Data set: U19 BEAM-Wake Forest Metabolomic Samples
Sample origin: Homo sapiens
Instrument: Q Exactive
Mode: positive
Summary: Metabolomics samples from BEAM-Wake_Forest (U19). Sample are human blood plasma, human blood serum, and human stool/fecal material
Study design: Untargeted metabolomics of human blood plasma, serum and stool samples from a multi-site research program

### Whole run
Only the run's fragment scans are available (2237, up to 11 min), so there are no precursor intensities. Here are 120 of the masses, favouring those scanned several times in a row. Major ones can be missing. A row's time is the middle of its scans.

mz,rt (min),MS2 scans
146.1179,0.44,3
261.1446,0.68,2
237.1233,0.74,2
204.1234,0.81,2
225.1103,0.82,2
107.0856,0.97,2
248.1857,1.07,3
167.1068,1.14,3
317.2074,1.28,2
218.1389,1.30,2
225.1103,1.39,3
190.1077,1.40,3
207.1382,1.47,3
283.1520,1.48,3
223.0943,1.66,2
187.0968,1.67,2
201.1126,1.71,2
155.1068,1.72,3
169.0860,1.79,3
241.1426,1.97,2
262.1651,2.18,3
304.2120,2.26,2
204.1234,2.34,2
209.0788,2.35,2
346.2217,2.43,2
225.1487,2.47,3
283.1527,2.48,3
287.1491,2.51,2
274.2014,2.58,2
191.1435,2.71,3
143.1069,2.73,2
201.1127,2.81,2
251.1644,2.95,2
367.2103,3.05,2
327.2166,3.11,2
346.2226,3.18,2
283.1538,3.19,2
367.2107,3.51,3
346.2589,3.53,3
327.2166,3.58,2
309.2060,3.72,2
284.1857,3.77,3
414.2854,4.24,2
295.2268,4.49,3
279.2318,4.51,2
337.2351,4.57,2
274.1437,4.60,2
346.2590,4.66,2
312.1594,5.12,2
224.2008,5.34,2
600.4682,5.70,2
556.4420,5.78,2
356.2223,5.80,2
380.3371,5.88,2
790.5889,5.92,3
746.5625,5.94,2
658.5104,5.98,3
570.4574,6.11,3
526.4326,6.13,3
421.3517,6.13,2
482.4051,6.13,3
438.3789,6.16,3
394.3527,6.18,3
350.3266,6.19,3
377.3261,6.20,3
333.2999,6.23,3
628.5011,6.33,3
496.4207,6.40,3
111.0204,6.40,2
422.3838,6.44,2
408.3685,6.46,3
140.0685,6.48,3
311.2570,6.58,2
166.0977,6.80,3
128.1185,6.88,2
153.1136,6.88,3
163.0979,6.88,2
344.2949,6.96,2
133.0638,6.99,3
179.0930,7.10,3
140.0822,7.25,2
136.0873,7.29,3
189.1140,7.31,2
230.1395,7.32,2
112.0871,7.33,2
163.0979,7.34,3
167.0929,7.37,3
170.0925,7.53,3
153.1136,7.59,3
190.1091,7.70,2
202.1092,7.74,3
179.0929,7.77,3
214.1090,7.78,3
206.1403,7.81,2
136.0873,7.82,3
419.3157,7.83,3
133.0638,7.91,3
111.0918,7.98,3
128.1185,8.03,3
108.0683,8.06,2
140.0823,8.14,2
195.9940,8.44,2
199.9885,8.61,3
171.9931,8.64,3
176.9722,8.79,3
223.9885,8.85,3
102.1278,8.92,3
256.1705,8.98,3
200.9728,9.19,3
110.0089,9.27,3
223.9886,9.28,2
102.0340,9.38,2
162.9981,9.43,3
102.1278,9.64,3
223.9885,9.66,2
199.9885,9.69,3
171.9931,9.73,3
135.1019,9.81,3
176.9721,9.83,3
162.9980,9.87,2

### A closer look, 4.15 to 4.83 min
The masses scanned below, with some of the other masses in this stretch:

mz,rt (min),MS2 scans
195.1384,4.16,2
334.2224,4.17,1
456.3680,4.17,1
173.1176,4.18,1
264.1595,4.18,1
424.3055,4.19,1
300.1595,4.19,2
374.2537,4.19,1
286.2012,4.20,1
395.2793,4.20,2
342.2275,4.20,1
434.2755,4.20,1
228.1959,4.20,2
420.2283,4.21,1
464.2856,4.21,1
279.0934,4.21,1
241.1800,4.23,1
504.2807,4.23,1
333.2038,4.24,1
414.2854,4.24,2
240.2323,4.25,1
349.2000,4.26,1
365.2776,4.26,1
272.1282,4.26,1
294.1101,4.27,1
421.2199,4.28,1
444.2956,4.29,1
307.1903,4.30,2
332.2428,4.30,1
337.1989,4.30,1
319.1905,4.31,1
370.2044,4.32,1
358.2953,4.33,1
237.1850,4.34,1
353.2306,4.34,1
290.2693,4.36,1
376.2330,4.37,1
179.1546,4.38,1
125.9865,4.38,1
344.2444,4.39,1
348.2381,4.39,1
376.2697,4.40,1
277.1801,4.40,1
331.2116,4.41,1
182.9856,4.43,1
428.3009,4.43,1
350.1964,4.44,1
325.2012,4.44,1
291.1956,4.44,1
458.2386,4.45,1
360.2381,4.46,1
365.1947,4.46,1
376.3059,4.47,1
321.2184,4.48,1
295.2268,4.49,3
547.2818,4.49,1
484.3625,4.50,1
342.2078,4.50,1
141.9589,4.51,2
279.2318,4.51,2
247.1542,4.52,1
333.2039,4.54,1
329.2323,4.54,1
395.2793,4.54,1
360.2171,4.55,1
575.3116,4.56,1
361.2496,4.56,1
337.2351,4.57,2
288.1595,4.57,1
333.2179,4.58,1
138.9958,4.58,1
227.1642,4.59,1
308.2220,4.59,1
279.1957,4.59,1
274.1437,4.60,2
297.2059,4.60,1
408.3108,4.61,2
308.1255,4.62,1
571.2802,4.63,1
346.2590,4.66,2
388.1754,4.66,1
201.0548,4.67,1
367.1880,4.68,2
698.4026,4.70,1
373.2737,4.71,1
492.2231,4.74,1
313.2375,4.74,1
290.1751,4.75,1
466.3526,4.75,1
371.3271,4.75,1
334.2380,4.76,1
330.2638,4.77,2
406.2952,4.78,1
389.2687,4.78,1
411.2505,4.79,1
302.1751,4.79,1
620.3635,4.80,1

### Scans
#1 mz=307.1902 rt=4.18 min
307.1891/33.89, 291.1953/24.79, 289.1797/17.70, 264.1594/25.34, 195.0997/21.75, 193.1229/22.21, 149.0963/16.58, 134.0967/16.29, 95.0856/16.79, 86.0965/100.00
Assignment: Mass differences fit H2O to 289.1797. Low-mass fragments fit 149.0963 C10H13O+, 134.0967 C9H12N+, 95.0856 C7H11+, 86.0965 C5H12N+. Possible markers: 86.0965 (leucine or isoleucine immonium).

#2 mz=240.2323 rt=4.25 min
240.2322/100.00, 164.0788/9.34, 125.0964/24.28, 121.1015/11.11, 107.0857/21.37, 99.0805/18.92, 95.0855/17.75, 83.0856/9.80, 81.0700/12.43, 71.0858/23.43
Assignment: Ion formula probably C15H30NO+.
Peaks: 71.0858: C5H11+; 81.0700: C6H9+; 83.0856: C6H11+; 95.0855: C7H11+; 99.0805: C6H11O+; 107.0857: C8H11+; 121.1015: C9H13+; 125.0964: C8H13O+; 240.2322: precursor

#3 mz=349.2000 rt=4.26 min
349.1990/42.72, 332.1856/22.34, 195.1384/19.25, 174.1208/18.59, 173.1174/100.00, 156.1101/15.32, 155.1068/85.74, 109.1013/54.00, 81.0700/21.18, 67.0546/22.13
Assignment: Ion formula probably C18H30NaO5+.
Peaks: 67.0546: C5H7+; 81.0700: C6H9+; 109.1013: C8H13+; 155.1068: C9H15O2+; 173.1174: C9H17O3+; 195.1384: C12H19O2+; 349.1990: precursor

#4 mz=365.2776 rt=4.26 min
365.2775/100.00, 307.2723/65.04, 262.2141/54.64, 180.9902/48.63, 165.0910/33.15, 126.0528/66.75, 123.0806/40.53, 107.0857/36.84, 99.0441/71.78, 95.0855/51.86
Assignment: Tentatively Lauramidopropyl betaine, CCCCCCCCCCCC(=O)NCCC[N+](C)(C)CC(=O)[O-] or a related isomer (C19H38N2O3, [M+Na]+). Class: Carboxylic acids and derivatives.
Peaks: 95.0855: C7H11+; 99.0441: C5H7O2+; 107.0857: C8H11+; 123.0806: C8H11O+; 126.0528: C4H9NNaO2+; 165.0910: C10H13O2+; 262.2141: C15H29NNaO+; 307.2723: C17H36N2NaO+ (loss of C2H2O2); 365.2775: precursor

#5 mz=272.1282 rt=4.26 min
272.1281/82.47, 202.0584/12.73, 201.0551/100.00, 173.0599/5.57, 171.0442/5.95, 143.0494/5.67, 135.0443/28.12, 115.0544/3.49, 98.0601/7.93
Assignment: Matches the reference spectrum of Piperyline. Formula C16H17NO3, ion [M+H]+, structure O=C(C=CC=Cc1ccc2c(c1)OCO2)N1CCCC1. Belongs to Organoheterocyclic compounds / Benzodioxoles.
Peaks: 98.0601: C5H8NO+; 115.0544: C9H7+; 135.0443: C8H7O2+; 143.0494: C10H7O+; 171.0442: C11H7O2+; 173.0599: C11H9O2+ (loss of C5H9NO); 201.0551: C12H9O3+ (loss of C4H9N); 272.1281: precursor

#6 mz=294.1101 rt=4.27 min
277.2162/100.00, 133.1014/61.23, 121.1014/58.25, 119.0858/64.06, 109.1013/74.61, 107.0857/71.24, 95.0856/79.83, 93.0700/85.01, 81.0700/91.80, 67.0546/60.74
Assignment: Comes out with scan 5, and together they fit one molecule, C16H17NO3, as [M+H]+ there and [M+Na]+ here. That would make the ion C16H17NNaO3+.
Peaks: 67.0546: C5H7+; 81.0700: C6H9+; 93.0700: C7H9+; 95.0856: C7H11+; 107.0857: C8H11+; 109.1013: C8H13+; 119.0858: C9H11+; 121.1014: C9H13+; 133.1014: C10H13+

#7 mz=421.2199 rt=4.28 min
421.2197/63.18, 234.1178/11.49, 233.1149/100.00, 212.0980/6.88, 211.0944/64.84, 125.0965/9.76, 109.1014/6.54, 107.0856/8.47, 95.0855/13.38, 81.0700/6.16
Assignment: Likely formula C21H34O7 ([M+Na]+, ion C21H34NaO7+).
Peaks: 81.0700: C6H9+; 95.0855: C7H11+; 107.0856: C8H11+; 109.1014: C8H13+; 125.0965: C8H13O+; 211.0944: C9H16NaO4+; 233.1149: C12H18NaO3+; 421.2197: precursor

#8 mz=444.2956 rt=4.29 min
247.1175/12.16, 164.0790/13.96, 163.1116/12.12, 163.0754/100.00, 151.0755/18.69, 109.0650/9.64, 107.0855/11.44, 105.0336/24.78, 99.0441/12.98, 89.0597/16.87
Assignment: Likely formula C23H38O7 ([M+NH4]+, ion C23H42NO7+).
Peaks: 89.0597: C4H9O2+; 99.0441: C5H7O2+; 105.0336: C7H5O+; 107.0855: C8H11+; 109.0650: C7H9O+; 151.0755: C9H11O2+; 163.0754: C10H11O2+; 163.1116: C11H15O+; 247.1175: C11H19O6+

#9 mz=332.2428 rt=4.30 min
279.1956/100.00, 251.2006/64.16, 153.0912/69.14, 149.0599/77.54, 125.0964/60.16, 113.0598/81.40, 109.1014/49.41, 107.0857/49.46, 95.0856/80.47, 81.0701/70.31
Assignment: Tentatively 5-oxoheptadecanedioic acid, O=C(O)CCCCCCCCCCCC(=O)CCCC(=O)O or a related isomer (C17H30O5, [M+NH4]+). Class: Fatty Acyls.
Peaks: 81.0701: C6H9+; 95.0856: C7H11+; 107.0857: C8H11+; 109.1014: C8H13+; 113.0598: C6H9O2+; 125.0964: C8H13O+; 149.0599: C9H9O2+; 153.0912: C9H13O2+; 251.2006: C16H27O2+; 279.1956: C17H27O3+ (loss of 2 H2O + NH3)

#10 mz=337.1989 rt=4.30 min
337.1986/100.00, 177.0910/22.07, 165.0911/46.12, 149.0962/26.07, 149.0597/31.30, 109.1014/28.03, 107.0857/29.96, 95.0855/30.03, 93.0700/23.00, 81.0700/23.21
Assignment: Comes out with scan 9, and the two masses fit one molecule, C17H30O5, as [M+NH4]+ there and [M+Na]+ here. That would make the ion C17H30NaO5+.
Peaks: 81.0700: C6H9+; 93.0700: C7H9+; 95.0855: C7H11+; 107.0857: C8H11+; 109.1014: C8H13+; 149.0597: C9H9O2+; 149.0962: C10H13O+; 165.0911: C10H13O2+; 177.0910: C11H13O2+; 337.1986: precursor

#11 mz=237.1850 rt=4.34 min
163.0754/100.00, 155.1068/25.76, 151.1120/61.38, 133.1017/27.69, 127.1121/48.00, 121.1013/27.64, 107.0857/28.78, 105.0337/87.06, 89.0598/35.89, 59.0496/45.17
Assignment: Likely formula C15H24O2 ([M+H]+, ion C15H25O2+).
Peaks: 59.0496: C3H7O+; 105.0337: C7H5O+; 107.0857: C8H11+; 121.1013: C9H13+; 127.1121: C8H15O+; 133.1017: C10H13+; 151.1120: C10H15O+ (loss of C5H10O); 155.1068: C9H15O2+ (loss of C6H10)

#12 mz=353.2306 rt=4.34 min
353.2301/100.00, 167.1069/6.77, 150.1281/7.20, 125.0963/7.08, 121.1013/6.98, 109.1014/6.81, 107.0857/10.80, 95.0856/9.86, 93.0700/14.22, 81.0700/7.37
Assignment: A weak lead: FA 18:1;O3, C18H34O5, [M+Na]+. A better scan would help confirm this.
Peaks: 81.0700: C6H9+; 93.0700: C7H9+; 95.0856: C7H11+; 107.0857: C8H11+; 109.1014: C8H13+; 121.1013: C9H13+; 125.0963: C8H13O+; 167.1069: C10H15O2+; 353.2301: precursor

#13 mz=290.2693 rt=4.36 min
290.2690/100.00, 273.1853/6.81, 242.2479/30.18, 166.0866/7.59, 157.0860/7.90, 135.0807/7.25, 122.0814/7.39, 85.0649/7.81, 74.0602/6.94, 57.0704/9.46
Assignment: The ion is C16H36NO3+. A better scan would help confirm this.
Peaks: 57.0704: C4H9+; 74.0602: C3H8NO+; 85.0649: C5H9O+; 122.0814: C4H12NO3+; 242.2479: C15H32NO+ (loss of CH4O2); 290.2690: precursor

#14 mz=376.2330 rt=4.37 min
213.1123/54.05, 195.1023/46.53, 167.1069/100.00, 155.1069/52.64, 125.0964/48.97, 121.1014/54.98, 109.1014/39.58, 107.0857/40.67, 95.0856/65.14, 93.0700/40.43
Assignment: Ion formula probably C18H34NO7+.
Peaks: 93.0700: C7H9+; 95.0856: C7H11+; 107.0857: C8H11+; 109.1014: C8H13+; 121.1014: C9H13+; 125.0964: C8H13O+; 155.1069: C9H15O2+; 167.1069: C10H15O2+; 195.1023: C11H15O3+; 213.1123: C11H17O4+

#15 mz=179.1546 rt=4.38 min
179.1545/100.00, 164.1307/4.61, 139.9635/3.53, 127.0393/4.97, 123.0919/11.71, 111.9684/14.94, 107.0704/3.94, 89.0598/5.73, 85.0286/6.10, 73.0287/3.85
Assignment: Ion formula probably C11H19N2+.

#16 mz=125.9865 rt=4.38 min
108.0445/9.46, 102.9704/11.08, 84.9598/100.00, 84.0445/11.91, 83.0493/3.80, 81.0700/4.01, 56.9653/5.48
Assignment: Reads as calcium adduct ion (CaC3H4NO2+).

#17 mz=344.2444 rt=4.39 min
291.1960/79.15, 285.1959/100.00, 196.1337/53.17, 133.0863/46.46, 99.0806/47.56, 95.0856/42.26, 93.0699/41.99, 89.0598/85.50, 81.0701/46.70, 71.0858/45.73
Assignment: The ion is C18H34NO5+. A better scan would help confirm this.
Peaks: 71.0858: C5H11+; 81.0701: C6H9+; 93.0699: C7H9+; 95.0856: C7H11+; 99.0806: C6H11O+; 196.1337: C11H18NO2+; 291.1960: C18H27O3+ (loss of 2 H2O + NH3)

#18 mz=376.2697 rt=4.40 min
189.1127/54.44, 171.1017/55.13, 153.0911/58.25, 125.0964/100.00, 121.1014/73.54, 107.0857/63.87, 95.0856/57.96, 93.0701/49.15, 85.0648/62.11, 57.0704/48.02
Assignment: The ion is C19H38NO6+. This ion alone may not settle the call.
Peaks: 57.0704: C4H9+; 85.0648: C5H9O+; 93.0701: C7H9+; 95.0856: C7H11+; 107.0857: C8H11+; 121.1014: C9H13+; 125.0964: C8H13O+; 153.0911: C9H13O2+; 171.1017: C9H15O3+; 189.1127: C9H17O4+

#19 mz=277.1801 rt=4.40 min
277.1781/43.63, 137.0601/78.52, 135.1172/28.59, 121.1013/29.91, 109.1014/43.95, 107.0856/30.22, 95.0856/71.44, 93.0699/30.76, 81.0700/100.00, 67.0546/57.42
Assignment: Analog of 4,4a-Dimethyl-6-prop-1-en-2-yl-1,3,4,5,6,7-hexahydronaphthalen-2-one (C=C(C)C1CC=C2CC(=O)CC(C)C2(C)C1); mass difference +58.0055, +C2H2O2. That gives C17H24O3 ([M+H]+). The scaffold is a hypothesis.
Peaks: 67.0546: C5H7+; 81.0700: C6H9+; 93.0699: C7H9+; 95.0856: C7H11+; 107.0856: C8H11+; 109.1014: C8H13+; 121.1013: C9H13+; 135.1172: C10H15+; 137.0601: C8H9O2+; 277.1781: precursor

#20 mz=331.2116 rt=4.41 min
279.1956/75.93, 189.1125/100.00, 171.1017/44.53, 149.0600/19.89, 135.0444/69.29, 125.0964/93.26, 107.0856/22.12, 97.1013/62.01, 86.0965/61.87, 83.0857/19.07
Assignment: Low-mass fragments fit 171.1017 C9H15O3+, 125.0964 C8H13O+, 107.0856 C8H11+, 97.1013 C7H13+, 86.0965 C5H12N+, 83.0857 C6H11+. Possible markers: 86.0965 (leucine or isoleucine immonium).

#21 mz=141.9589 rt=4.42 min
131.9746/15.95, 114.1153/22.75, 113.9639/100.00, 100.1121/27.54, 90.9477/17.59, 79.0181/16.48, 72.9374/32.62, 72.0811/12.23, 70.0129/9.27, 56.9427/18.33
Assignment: Reads as iron adduct ion (FeC3H4NO2+).

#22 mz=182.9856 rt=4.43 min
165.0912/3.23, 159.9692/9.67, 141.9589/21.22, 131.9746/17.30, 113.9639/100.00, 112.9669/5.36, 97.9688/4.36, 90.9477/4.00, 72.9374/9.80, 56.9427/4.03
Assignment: Likely inorganic or metal-containing ion.

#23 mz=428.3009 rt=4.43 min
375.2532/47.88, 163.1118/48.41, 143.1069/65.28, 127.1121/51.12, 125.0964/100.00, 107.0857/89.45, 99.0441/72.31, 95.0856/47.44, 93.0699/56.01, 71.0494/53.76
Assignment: Ion formula probably C23H42NO6+.
Peaks: 71.0494: C4H7O+; 93.0699: C7H9+; 95.0856: C7H11+; 99.0441: C5H7O2+; 107.0857: C8H11+; 125.0964: C8H13O+; 127.1121: C8H15O+; 143.1069: C8H15O2+; 163.1118: C11H15O+; 375.2532: C23H35O4+ (loss of 2 H2O + NH3)

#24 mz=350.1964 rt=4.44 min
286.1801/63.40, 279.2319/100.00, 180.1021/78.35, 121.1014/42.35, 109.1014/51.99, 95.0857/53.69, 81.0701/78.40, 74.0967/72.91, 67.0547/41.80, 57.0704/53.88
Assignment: Mass differences fit CH2O2 + H2O to 286.1801. Low-mass fragments fit 121.1014 C9H13+, 109.1014 C8H13+, 95.0857 C7H11+, 81.0701 C6H9+, 74.0967 C4H12N+, 67.0547 C5H7+, 57.0704 C4H9+.

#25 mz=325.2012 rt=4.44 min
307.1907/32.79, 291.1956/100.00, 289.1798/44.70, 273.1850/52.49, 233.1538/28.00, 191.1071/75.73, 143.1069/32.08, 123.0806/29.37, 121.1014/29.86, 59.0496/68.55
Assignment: The ion is C18H29O5+.
Peaks: 59.0496: C3H7O+; 121.1014: C9H13+; 123.0806: C8H11O+; 143.1069: C8H15O2+; 191.1071: C12H15O2+; 233.1538: C15H21O2+ (loss of C3H8O3); 289.1798: C18H25O3+ (loss of 2 H2O); 307.1907: C18H27O4+ (loss of H2O)

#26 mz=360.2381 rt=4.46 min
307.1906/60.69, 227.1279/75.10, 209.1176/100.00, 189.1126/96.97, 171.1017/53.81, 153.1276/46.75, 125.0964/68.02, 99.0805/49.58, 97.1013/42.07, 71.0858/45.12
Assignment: Likely formula C18H30O6 ([M+NH4]+, ion C18H34NO6+).
Peaks: 71.0858: C5H11+; 97.1013: C7H13+; 99.0805: C6H11O+; 125.0964: C8H13O+; 153.1276: C10H17O+; 171.1017: C9H15O3+; 189.1126: C9H17O4+; 227.1279: C12H19O4+; 307.1906: C18H27O4+ (loss of 2 H2O + NH3)

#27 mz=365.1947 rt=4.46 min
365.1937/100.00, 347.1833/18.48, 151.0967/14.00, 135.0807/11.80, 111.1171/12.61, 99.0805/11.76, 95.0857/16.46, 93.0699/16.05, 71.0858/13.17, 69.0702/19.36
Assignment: Comes out with scan 26, and the two masses fit one molecule, C18H30O6, as [M+NH4]+ there and [M+Na]+ here. That would make the ion C18H30NaO6+.
Peaks: 69.0702: C5H9+; 71.0858: C5H11+; 93.0699: C7H9+; 95.0857: C7H11+; 99.0805: C6H11O+; 111.1171: C8H15+; 135.0807: C9H11O+; 151.0967: C6H15O4+; 347.1833: C18H28NaO5+ (loss of H2O); 365.1937: precursor

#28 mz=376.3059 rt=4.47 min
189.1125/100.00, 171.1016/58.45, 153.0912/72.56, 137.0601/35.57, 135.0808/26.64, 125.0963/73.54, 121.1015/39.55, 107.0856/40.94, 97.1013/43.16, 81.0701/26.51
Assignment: Ion formula probably C20H42NO5+. This ion alone may not settle the call.
Peaks: 81.0701: C6H9+; 97.1013: C7H13+; 107.0856: C8H11+; 121.1015: C9H13+; 125.0963: C8H13O+; 135.0808: C9H11O+; 137.0601: C8H9O2+; 153.0912: C9H13O2+; 171.1016: C9H15O3+; 189.1125: C9H17O4+

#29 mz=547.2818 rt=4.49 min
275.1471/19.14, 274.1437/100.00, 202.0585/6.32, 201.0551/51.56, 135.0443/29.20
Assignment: The ion is C32H39N2O6+. Class: Benzodioxoles.
Peaks: 135.0443: C8H7O2+; 201.0551: C12H9O3+; 274.1437: C16H20NO3+

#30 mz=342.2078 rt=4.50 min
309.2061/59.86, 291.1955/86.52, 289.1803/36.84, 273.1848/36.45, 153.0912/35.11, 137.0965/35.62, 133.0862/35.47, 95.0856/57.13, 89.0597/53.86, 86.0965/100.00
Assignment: Low-mass fragments fit 153.0912 C9H13O2+, 137.0965 C9H13O+, 133.0862 C6H13O3+, 95.0856 C7H11+, 89.0597 C4H9O2+, 86.0965 C5H12N+. Possible markers: 133.0862 (polyethylene glycol unit), 89.0597 (polyethylene glycol unit), 86.0965 (leucine or isoleucine immonium).

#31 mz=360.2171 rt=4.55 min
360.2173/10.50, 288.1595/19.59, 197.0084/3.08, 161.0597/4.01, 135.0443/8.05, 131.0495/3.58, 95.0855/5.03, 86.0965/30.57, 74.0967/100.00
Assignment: The ion is C21H30NO4+.
Peaks: 74.0967: C4H12N+; 86.0965: C5H12N+; 95.0855: C7H11+; 135.0443: C8H7O2+; 161.0597: C10H9O2+; 288.1595: C17H22NO3+ (loss of C4H8O); 360.2173: precursor

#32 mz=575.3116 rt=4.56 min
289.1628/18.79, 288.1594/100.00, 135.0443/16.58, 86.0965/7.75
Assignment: The ion is C34H43N2O6+.
Peaks: 86.0965: C5H12N+; 135.0443: C8H7O2+; 288.1594: C17H22NO3+

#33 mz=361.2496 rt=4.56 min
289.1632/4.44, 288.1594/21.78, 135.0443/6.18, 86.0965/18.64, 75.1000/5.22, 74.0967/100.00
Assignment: Candidate ion formulas, none certain: C21H33N2O3+ 0.47. Low-mass fragments fit 86.0965 C5H12N+, 74.0967 C4H12N+. Possible markers: 86.0965 (leucine or isoleucine immonium).

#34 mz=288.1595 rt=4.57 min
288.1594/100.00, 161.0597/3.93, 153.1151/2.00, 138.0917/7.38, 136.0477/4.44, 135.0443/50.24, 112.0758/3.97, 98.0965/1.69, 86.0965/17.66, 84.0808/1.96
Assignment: Putatively Piperanine (C17H21NO3, [M+H]+): O=C(C=CCCc1ccc2c(c1)OCO2)N1CCCCC1. Class: Organoheterocyclic compounds / Benzodioxoles.
Peaks: 84.0808: C5H10N+ tetrahydropyridinium (piperidine type); 86.0965: C5H12N+; 98.0965: C6H12N+; 112.0758: C6H10NO+; 135.0443: C8H7O2+ methylenedioxybenzyl or methoxybenzoyl; 138.0917: C8H12NO+; 161.0597: C10H9O2+; 288.1594: precursor

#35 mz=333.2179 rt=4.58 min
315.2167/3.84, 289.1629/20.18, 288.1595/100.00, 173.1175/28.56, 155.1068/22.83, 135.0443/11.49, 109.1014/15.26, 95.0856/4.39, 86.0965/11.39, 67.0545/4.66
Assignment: Ion formula probably C19H29N2O3+. A better scan would help confirm this.
Peaks: 67.0545: C5H7+; 86.0965: C5H12N+; 95.0856: C7H11+; 109.1014: C8H13+; 135.0443: C8H7O2+; 155.1068: C9H15O2+; 173.1175: C9H17O3+; 288.1595: C17H22NO3+ (loss of C2H7N)

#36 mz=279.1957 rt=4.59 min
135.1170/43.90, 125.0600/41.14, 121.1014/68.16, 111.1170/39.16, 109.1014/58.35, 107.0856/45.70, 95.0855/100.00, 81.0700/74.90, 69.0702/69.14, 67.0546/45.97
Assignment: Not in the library, but it fragments like b-Caryophyllene oxide (C=C1CCC2OC2(C)CCC2C1CC2(C)C) offset by +58.0055 = +C2H2O2. Ion C17H27O3+, neutral C17H26O3. The scaffold is a hypothesis.
Peaks: 67.0546: C5H7+; 69.0702: C5H9+; 81.0700: C6H9+; 95.0855: C7H11+; 107.0856: C8H11+; 109.1014: C8H13+; 111.1170: C8H15+; 121.1014: C9H13+; 125.0600: C7H9O2+; 135.1170: C10H15+

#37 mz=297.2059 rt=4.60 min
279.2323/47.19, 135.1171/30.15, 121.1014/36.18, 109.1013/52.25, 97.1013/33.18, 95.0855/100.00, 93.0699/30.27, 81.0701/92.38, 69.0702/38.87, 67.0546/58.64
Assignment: The ion is C17H29O4+. A better scan would help confirm this.
Peaks: 67.0546: C5H7+; 69.0702: C5H9+; 81.0701: C6H9+; 93.0699: C7H9+; 95.0855: C7H11+; 97.1013: C7H13+; 109.1013: C8H13+; 121.1014: C9H13+; 135.1171: C10H15+

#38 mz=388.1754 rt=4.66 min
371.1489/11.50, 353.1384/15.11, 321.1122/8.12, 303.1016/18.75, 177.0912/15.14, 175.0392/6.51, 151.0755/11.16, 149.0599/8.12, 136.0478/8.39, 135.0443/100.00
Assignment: Tentatively Kusunokinin, COc1ccc(CC2COC(=O)C2Cc2ccc3c(c2)OCO3)cc1OC (C21H22O6, [M+NH4]+). Class: Furanoid lignans.
Peaks: 135.0443: C8H7O2+; 149.0599: C9H9O2+; 151.0755: C9H11O2+; 175.0392: C10H7O3+; 177.0912: C11H13O2+; 303.1016: C20H15O3+; 321.1122: C20H17O4+; 353.1384: C21H21O5+ (loss of H2O + NH3); 371.1489: C21H23O6+ (loss of NH3)
Ranked candidates for C21H22O6 [M+NH4]+: 0.52 Kusunokinin, COc1ccc(CC2COC(=O)C2Cc2ccc3c(c2)OCO3)cc1OC; 0.48 not listed

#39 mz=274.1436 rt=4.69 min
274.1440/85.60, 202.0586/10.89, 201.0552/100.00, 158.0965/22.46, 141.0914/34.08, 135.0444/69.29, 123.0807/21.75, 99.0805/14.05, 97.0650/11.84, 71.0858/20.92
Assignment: [M+H]+ of C16H19NO3, probably Piperlonguminine, CC(C)CNC(=O)C=CC=Cc1ccc2c(c1)OCO2. Class: Benzodioxoles.
Peaks: 71.0858: C5H11+; 97.0650: C6H9O+; 99.0805: C6H11O+; 123.0807: C8H11O+; 135.0444: C8H7O2+; 141.0914: C8H13O2+; 158.0965: C11H12N+; 201.0552: C12H9O3+ (loss of C4H11N); 274.1440: precursor
Ranked candidates for C16H19NO3 [M+H]+: 0.78 Piperlonguminine, CC(C)CNC(=O)C=CC=Cc1ccc2c(c1)OCO2; 0.22 not listed

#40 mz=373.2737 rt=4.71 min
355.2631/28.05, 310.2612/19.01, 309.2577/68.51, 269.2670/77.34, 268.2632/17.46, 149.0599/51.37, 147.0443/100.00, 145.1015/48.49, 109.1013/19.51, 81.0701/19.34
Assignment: The ion is C24H37O3+. Class: Steroids and steroid derivatives.
Peaks: 81.0701: C6H9+; 109.1013: C8H13+; 145.1015: C11H13+; 147.0443: C9H7O2+; 149.0599: C9H9O2+; 309.2577: C23H33+ (loss of CH2O2 + H2O); 355.2631: C24H35O2+ (loss of H2O)
Ranked candidates: 0.06 CC(CCC(=O)O)C1CCC2C3CCC4CC=CCC4(C)C3CC(=O)C12C as [M+H]+ (in silico); 0.04 12-Ketolithocholic acid, CC(CCC(=O)O)C1CCC2C3CCC4CC(O)CCC4(C)C3CC(=O)C12C as [M+H-H2O]+; 0.90 not listed

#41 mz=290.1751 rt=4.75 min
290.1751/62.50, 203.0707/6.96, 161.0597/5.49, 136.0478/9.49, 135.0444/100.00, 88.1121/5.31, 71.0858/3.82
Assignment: Level 3: related to the [M+H]+ ion of 4,5-Dihydropiperlonguminine, CC(C)CNC(=O)C=CCCc1ccc2c(c1)OCO2, with +CH2 (+14.0157 Da). Likely C17H23NO3, observed as [M+H]+. Most simply one more CH2 (methylated form or homolog), position undetermined.
Peaks: 71.0858: C5H11+; 88.1121: C5H14N+; 135.0444: C8H7O2+; 161.0597: C10H9O2+; 203.0707: C12H11O3+ (loss of C5H13N); 290.1751: precursor

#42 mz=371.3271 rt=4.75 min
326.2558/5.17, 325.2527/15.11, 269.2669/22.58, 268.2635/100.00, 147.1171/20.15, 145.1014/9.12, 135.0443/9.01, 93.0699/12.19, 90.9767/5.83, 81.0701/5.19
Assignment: The ion is C21H43N2O3+.
Peaks: 81.0701: C6H9+; 93.0699: C7H9+; 135.0443: C8H7O2+; 145.1014: C11H13+; 147.1171: C11H15+; 268.2635: C17H34NO+

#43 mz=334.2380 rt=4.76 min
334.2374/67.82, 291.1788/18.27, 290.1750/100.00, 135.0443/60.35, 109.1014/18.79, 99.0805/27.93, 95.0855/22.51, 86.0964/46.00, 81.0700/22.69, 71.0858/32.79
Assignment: The ion is C20H32NO3+.
Peaks: 71.0858: C5H11+; 81.0700: C6H9+; 95.0855: C7H11+; 99.0805: C6H11O+; 109.1014: C8H13+; 135.0443: C8H7O2+; 290.1750: C17H24NO3+ (loss of C3H8); 334.2374: precursor

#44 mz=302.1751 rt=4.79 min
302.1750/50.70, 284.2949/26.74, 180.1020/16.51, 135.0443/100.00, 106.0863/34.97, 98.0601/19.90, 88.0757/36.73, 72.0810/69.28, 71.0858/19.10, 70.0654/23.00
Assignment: Ion formula probably C18H24NO3+. This spectrum alone may not be enough to confirm it.
Peaks: 70.0654: C4H8N+; 71.0858: C5H11+; 72.0810: C4H10N+; 88.0757: C4H10NO+; 98.0601: C5H8NO+; 106.0863: C4H12NO2+; 135.0443: C8H7O2+; 180.1020: C10H14NO2+; 302.1750: precursor
Ranked candidates for C18H23NO3 [M+H]+: 0.33 Piperamide-C7:1, O=C(CCCCC=Cc1ccc2c(c1)OCO2)N1CCCC1; 0.67 not listed

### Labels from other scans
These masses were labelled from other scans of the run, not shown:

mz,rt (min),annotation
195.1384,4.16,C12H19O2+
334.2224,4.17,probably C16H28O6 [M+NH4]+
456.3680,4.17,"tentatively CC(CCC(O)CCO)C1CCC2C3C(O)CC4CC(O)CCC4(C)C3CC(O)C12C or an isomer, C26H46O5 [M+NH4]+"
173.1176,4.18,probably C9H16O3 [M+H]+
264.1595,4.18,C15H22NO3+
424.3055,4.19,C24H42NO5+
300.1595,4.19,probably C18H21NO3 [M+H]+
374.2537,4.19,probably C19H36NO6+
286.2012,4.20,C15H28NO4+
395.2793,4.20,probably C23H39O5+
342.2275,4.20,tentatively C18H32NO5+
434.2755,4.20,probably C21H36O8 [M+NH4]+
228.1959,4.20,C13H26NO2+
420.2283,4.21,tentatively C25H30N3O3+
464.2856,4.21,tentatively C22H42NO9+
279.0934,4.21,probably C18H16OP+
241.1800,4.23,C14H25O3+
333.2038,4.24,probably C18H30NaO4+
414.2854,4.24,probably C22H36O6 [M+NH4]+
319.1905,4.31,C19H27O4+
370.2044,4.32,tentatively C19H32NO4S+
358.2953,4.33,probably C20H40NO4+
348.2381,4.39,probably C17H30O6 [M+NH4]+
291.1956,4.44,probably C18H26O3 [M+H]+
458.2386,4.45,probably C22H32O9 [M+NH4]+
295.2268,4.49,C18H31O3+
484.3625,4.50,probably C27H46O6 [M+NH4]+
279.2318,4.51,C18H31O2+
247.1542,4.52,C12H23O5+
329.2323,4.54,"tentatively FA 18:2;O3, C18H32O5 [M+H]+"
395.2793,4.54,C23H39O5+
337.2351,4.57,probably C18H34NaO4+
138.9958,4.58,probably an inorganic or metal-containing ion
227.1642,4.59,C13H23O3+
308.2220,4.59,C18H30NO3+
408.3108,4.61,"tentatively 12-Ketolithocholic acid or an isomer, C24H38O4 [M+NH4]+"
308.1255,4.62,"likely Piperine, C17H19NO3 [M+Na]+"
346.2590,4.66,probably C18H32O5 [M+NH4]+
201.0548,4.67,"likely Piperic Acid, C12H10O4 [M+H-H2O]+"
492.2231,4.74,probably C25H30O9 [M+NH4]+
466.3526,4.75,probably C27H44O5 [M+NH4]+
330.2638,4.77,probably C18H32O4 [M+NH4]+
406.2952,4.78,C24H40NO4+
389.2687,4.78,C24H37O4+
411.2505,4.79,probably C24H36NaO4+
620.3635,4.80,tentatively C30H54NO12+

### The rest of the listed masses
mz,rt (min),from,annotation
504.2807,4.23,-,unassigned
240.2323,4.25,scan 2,tentatively C15H30NO+
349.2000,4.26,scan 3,tentatively C18H30NaO5+
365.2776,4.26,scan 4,"tentatively Lauramidopropyl betaine or an isomer, C19H38N2O3 [M+Na]+, usually a lab contaminant"
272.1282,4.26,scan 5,"putatively Piperyline, C16H17NO3 [M+H]+"
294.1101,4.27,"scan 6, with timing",probably [M+Na]+ of the molecule that gives 272.1282 (putatively Piperyline)
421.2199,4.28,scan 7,probably C21H34O7 [M+Na]+
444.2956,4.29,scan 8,probably C23H38O7 [M+NH4]+
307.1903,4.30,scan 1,unassigned
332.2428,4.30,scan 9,"tentatively 5-oxoheptadecanedioic acid or an isomer, C17H30O5 [M+NH4]+"
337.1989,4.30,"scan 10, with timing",probably [M+Na]+ of the molecule that gives 332.2428 (tentatively 5-oxoheptadecanedioic acid or an isomer)
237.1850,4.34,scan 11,probably C15H24O2 [M+H]+
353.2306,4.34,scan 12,"tentatively FA 18:1;O3, C18H34O5 [M+Na]+"
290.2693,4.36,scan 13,probably C16H36NO3+
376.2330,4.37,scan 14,tentatively C18H34NO7+
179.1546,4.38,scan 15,tentatively C11H19N2+
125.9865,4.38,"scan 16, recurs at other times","probably a calcium adduct ion (perhaps background, or a peak's tail)"
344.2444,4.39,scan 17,probably C18H34NO5+
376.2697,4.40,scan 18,probably C19H38NO6+
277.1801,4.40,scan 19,probably C17H24O3 [M+H]+
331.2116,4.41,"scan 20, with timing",probably [M+H]+ of the molecule that gives 348.2381 (C17H30O6)
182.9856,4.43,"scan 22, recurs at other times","probably an inorganic or metal-containing ion (perhaps background, or a peak's tail)"
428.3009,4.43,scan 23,tentatively C23H42NO6+
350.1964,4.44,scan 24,unassigned
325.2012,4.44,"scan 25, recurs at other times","C18H29O5+ (perhaps background, or a peak's tail)"
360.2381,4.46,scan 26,probably C18H30O6 [M+NH4]+
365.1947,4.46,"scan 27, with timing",probably [M+Na]+ of the molecule that gives 360.2381 (C18H30O6)
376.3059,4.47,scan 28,tentatively C20H42NO5+
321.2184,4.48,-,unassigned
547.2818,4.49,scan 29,C32H39N2O6+
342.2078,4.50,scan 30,unassigned
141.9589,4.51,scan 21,probably an iron adduct ion
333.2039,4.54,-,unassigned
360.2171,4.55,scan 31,C21H30NO4+
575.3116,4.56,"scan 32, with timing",probably [2M+H]+ of the molecule that gives 288.1595 (putatively Piperanine)
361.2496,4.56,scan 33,unassigned
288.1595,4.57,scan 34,"putatively Piperanine, C17H21NO3 [M+H]+"
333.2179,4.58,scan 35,tentatively C19H29N2O3+
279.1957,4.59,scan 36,C17H27O3+
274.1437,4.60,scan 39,"likely Piperlonguminine, C16H19NO3 [M+H]+"
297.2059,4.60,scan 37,probably C17H29O4+
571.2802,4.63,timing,probably [2M+H]+ of the molecule that gives 308.1255 (likely Piperine)
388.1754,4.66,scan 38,"tentatively Kusunokinin, C21H22O6 [M+NH4]+"
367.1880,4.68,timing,probably [M+K]+ of the molecule that gives 346.2590 (C18H32O5)
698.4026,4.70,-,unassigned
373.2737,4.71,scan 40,C24H37O3+
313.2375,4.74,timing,probably [M+H]+ of the molecule that gives 330.2638 (C18H32O4)
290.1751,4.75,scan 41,probably C17H23NO3 [M+H]+
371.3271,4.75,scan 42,C21H43N2O3+
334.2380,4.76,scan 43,C20H32NO3+
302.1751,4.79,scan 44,tentatively C18H24NO3+

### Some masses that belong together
- At 4.26 min, 2 masses probably come from one molecule, putatively Piperyline (C16H17NO3): 272.1282 [M+H]+ and 294.1101 [M+Na]+.
- At 4.30 min, 2 masses probably come from one molecule, tentatively 5-oxoheptadecanedioic acid or an isomer (C17H30O5): 332.2428 [M+NH4]+ and 337.1989 [M+Na]+.
- At 4.39 min, 2 masses probably come from one molecule, C17H30O6: 348.2381 [M+NH4]+ and 331.2116 [M+H]+.
- At 4.46 min, 2 masses probably come from one molecule, C18H30O6: 360.2381 [M+NH4]+ and 365.1947 [M+Na]+.
- At 4.57 min, 2 masses probably come from one molecule, putatively Piperanine (C17H21NO3): 288.1595 [M+H]+ and 575.3116 [2M+H]+.
- At 4.62 min, 2 masses probably come from one molecule, likely Piperine (C17H19NO3): 308.1255 [M+Na]+ and 571.2802 [2M+H]+.
- At 4.66 min, 2 masses probably come from one molecule, C18H32O5: 346.2590 [M+NH4]+ and 367.1880 [M+K]+.
- At 4.77 min, 2 masses probably come from one molecule, C18H32O4: 330.2638 [M+NH4]+ and 313.2375 [M+H]+.